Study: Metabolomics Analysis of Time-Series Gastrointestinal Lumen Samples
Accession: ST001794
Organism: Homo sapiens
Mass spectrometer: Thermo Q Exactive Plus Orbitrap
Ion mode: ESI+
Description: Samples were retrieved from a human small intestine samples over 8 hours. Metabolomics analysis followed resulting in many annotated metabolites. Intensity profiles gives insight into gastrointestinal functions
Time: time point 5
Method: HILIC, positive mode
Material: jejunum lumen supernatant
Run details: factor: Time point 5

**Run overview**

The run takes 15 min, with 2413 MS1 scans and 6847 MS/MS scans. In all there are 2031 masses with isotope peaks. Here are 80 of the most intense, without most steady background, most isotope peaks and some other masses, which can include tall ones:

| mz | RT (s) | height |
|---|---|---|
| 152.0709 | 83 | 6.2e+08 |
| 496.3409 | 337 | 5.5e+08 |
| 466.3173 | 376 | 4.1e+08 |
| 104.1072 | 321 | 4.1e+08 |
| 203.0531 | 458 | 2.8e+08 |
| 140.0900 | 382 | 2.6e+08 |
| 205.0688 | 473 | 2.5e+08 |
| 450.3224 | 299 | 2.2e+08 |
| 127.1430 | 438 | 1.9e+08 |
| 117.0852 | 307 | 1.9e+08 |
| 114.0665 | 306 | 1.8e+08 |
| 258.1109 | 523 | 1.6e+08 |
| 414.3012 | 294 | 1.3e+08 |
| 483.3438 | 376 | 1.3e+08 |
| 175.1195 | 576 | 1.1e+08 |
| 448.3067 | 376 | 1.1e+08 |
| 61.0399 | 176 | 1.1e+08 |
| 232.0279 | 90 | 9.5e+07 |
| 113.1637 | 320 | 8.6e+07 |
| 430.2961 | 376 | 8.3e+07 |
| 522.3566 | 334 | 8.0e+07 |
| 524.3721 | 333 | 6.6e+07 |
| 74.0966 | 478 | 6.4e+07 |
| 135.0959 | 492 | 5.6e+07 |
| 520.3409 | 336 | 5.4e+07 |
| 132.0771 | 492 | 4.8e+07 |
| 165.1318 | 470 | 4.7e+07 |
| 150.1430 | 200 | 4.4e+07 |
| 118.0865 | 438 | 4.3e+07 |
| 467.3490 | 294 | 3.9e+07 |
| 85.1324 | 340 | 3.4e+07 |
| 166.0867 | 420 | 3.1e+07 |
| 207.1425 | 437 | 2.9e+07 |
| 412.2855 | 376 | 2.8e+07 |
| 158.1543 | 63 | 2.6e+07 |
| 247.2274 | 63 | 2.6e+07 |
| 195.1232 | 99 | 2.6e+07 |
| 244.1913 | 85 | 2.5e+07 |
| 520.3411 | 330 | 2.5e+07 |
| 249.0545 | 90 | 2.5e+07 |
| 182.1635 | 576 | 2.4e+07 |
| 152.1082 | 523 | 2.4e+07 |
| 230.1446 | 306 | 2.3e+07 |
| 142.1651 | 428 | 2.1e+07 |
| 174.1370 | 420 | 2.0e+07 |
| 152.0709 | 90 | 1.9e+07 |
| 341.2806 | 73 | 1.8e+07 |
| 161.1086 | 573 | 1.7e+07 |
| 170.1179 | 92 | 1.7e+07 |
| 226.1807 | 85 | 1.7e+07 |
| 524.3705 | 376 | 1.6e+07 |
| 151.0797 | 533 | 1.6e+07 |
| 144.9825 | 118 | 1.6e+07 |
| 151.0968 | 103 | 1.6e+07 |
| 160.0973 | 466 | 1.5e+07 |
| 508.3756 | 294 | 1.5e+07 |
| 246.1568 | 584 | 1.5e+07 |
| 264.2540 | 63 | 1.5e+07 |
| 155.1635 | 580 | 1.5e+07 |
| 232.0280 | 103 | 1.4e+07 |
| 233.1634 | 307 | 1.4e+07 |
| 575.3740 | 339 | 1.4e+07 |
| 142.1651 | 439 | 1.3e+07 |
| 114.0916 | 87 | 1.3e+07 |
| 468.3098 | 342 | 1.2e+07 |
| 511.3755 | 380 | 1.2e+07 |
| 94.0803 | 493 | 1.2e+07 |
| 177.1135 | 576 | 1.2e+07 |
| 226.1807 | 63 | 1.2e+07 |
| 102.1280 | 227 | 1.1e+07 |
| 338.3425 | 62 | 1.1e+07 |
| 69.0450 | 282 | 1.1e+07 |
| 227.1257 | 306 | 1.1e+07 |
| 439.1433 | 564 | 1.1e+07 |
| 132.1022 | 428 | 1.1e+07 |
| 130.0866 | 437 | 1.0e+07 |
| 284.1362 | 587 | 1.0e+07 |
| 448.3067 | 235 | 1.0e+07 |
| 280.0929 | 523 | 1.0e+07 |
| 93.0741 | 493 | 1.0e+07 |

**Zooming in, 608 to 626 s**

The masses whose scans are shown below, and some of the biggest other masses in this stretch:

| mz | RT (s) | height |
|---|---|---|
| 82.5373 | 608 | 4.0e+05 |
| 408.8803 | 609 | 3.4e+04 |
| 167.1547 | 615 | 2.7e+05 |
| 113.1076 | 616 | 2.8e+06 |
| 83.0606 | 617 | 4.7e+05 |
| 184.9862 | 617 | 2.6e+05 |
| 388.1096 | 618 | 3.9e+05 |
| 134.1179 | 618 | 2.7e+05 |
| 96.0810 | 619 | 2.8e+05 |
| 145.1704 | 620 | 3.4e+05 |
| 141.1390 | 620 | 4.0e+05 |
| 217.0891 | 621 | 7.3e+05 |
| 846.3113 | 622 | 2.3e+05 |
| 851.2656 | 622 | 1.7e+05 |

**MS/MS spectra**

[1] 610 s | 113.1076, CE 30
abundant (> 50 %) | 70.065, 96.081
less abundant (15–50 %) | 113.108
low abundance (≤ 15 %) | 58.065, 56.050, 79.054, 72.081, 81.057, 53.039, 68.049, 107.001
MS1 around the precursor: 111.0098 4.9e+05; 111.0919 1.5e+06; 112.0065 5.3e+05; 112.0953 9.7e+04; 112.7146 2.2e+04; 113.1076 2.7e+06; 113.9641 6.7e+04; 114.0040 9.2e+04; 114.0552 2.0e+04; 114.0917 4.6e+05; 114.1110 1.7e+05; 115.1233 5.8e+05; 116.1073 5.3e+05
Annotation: The ion is C6H13N2+. Confidence 1.00.
Assigned peaks: 56.050 C3H6N+ (loss of C3H7N); 58.065 C3H8N+ (loss of C3H5N); 70.065 C4H8N+ (loss of C2H5N); 96.081 C6H10N+ (loss of NH3); 113.108 C6H13N2+ (precursor)

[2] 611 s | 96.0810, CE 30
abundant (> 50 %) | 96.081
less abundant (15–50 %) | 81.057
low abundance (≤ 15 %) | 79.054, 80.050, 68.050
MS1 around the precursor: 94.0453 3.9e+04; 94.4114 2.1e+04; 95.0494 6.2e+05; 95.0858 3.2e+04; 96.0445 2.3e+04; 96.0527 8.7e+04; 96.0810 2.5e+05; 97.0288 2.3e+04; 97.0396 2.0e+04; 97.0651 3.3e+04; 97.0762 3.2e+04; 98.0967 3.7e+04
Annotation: C6H10N+; most likely C6H9N as [M+H]+. No structure assigned. Confidence 0.94.
Assigned peaks: 68.050 C4H6N+ (loss of C2H4); 79.054 C6H7+ (loss of NH3); 80.050 C5H6N+ (loss of CH4); 96.081 C6H10N+ (precursor)
Structure candidates for C6H9N [M+H]+, most likely first: 0.47 2,5-Dimethyl-1H-pyrrole, Cc1ccc(C)[nH]1; 0.06 2,4-dimethyl-1H-pyrrole, Cc1c[nH]c(C)c1; 0.05 2,3-dimethyl-1H-pyrrole, Cc1cc[nH]c1C; 0.03 3,4-dimethyl-1H-pyrrole, Cc1c[nH]cc1C; 0.39 something else

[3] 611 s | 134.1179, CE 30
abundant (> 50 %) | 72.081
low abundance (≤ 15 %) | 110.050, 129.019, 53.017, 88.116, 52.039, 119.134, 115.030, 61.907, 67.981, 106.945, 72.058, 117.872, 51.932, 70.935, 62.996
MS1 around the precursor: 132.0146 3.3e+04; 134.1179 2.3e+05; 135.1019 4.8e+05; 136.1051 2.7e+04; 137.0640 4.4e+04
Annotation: C6H16NO2+; most likely C6H15NO2 as [M+H]+. No structure assigned. Confidence 0.92.
Assigned peaks: 72.081 C4H10N+ (loss of C2H6O2)

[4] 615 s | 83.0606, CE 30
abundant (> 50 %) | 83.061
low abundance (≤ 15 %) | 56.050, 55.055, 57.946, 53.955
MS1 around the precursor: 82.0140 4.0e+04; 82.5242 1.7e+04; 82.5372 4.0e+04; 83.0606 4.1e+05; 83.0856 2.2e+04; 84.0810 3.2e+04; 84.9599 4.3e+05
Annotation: C4H7N2+; most likely C4H6N2 as [M+H]+. No structure assigned.

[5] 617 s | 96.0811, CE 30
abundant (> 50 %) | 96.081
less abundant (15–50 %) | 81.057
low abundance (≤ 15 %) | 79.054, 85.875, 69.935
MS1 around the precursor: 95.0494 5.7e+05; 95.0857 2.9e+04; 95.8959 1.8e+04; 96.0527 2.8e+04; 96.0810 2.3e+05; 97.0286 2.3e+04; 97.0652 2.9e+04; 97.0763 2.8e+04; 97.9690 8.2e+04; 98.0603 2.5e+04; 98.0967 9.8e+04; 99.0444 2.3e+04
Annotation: C6H10N+; most likely C6H9N as [M+H]+. No structure assigned. Confidence 0.77.
Assigned peaks: 79.054 C6H7+ (loss of NH3); 96.081 C6H10N+ (precursor)
Structure candidates for C6H9N [M+H]+, most likely first: 0.37 2,5-Dimethyl-1H-pyrrole, Cc1ccc(C)[nH]1; 0.04 2-methyl-4-methylidenecyclobuten-1-amine, C=C1CC(C)=C1N; 0.59 something else

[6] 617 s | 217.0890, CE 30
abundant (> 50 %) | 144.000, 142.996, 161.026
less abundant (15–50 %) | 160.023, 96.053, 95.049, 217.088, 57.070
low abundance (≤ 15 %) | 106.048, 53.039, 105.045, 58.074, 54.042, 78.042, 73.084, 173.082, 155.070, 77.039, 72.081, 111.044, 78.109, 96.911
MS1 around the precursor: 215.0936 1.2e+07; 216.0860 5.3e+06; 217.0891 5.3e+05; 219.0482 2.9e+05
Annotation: Reads as magnesium adduct ion (MgC4H16N3O4Na+). Confidence 0.55.

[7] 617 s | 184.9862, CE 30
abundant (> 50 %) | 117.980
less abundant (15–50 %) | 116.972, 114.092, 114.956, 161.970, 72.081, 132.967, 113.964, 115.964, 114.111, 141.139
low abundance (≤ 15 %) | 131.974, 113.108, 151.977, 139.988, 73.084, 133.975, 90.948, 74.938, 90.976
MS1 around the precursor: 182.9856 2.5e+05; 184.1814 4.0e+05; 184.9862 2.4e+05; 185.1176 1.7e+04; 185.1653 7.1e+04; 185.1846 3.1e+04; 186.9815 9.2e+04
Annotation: Likely inorganic or metal-containing ion. Confidence 0.80.

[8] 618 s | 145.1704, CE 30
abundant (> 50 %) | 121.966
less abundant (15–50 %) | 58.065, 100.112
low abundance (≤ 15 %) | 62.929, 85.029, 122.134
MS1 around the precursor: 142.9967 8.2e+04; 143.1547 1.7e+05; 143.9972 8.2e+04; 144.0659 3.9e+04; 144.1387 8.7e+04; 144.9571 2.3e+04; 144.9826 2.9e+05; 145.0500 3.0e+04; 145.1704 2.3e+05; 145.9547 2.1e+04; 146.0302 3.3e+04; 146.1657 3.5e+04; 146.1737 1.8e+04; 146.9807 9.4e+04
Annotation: C8H21N2+; most likely C8H20N2 as [M+H]+. No structure assigned. Some main peaks are unassigned, so the spectrum may be mixed. The spectrum may be mixed.

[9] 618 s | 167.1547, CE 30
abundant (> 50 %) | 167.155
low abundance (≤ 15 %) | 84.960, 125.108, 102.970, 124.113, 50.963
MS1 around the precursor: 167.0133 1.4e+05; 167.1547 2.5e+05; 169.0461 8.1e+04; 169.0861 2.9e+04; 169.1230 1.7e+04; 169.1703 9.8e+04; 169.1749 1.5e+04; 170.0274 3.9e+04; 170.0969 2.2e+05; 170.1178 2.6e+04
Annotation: Ion formula probably C10H19N2+.

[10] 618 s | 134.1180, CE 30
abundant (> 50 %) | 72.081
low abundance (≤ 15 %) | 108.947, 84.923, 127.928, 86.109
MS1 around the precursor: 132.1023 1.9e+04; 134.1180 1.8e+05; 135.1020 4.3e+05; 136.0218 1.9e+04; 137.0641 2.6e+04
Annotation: C6H16NO2+; most likely C6H15NO2 as [M+H]+. No structure assigned. Confidence 0.89.
Assigned peaks: 72.081 C4H10N+ (loss of C2H6O2)

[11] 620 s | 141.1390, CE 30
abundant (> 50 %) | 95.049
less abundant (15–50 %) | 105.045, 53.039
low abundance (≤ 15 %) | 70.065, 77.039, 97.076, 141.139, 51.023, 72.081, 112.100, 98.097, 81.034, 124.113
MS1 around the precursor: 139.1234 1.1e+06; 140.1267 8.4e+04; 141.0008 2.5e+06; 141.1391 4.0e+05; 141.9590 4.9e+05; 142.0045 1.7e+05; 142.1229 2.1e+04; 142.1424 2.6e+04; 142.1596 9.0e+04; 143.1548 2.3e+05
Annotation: C8H17N2+; most likely C8H16N2 as [M+H]+. No structure assigned. Some main peaks are unassigned, so the spectrum may be mixed. The spectrum may be mixed.

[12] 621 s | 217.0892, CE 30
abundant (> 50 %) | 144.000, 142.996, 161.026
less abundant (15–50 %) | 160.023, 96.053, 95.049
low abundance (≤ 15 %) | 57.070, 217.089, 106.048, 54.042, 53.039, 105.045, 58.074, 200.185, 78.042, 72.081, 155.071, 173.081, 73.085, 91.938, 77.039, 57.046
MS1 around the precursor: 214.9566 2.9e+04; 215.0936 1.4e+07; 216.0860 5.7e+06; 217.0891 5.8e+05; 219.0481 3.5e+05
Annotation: Reads as magnesium adduct ion (MgC4H16N3O4Na+). Confidence 0.55.

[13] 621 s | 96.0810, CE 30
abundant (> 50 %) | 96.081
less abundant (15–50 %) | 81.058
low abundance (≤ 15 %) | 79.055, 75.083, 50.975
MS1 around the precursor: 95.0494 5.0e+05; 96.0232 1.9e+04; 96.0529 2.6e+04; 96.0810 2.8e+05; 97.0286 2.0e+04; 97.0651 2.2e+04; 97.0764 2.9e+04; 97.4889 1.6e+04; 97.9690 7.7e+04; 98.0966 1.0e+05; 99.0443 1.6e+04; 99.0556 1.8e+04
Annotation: C6H10N+; most likely C6H9N as [M+H]+. No structure assigned. Confidence 0.79.
Assigned peaks: 79.055 C6H7+ (loss of NH3); 96.081 C6H10N+ (precursor)
Structure candidates for C6H9N [M+H]+, most likely first: 0.37 2,5-Dimethyl-1H-pyrrole, Cc1ccc(C)[nH]1; 0.63 something else

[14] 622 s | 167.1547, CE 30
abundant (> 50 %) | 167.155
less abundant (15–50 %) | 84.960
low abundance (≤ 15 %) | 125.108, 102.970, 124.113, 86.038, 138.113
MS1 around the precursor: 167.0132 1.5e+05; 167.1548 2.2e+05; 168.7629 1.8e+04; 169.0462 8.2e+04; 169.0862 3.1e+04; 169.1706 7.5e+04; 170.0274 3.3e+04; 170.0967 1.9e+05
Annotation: The ion is C10H19N2+. A better scan would help confirm this.

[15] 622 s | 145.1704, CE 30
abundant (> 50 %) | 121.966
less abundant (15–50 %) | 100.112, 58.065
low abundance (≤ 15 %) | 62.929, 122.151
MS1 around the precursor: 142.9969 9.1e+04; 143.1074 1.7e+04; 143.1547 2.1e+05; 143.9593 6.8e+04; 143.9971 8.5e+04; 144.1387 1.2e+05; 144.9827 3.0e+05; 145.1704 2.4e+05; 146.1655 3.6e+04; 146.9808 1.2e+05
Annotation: Ion formula probably C8H21N2+. Some main peaks are unassigned, so the spectrum may be mixed. The spectrum may be mixed.

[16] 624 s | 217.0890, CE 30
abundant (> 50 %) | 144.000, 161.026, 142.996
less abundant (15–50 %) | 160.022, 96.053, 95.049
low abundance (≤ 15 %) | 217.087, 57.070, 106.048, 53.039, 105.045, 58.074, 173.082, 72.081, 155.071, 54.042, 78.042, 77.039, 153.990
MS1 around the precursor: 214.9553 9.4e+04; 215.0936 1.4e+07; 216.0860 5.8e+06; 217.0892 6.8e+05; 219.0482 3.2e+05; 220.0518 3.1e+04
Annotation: Reads as magnesium adduct ion (MgC4H16N3O4Na+). Confidence 0.55.

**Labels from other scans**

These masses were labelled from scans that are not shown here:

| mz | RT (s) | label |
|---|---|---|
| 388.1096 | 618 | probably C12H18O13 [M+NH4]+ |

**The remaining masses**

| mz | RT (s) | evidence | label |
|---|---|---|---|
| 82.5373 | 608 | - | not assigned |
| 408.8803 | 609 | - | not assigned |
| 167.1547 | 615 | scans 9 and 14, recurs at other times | tentatively C10H19N2+ (perhaps background, or a peak's tail) |
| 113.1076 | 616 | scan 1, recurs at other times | C6H13N2+ (perhaps background, or a peak's tail) |
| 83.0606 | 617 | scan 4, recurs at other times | probably C4H6N2 [M+H]+ (perhaps background, or a peak's tail) |
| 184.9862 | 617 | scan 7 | probably an inorganic or metal-containing ion |
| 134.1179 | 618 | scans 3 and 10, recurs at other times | probably C6H15NO2 [M+H]+ (perhaps background, or a peak's tail) |
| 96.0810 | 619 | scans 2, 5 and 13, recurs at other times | probably C6H9N [M+H]+ (perhaps background, or a peak's tail) |
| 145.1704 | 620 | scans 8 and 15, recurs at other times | probably C8H20N2 [M+H]+ (the spectrum may be mixed) (perhaps background, or a peak's tail) |
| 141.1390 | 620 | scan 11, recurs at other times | probably C8H16N2 [M+H]+ (the spectrum may be mixed) (perhaps background, or a peak's tail) |
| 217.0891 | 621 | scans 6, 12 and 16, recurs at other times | probably a magnesium adduct ion (perhaps background, or a peak's tail) |
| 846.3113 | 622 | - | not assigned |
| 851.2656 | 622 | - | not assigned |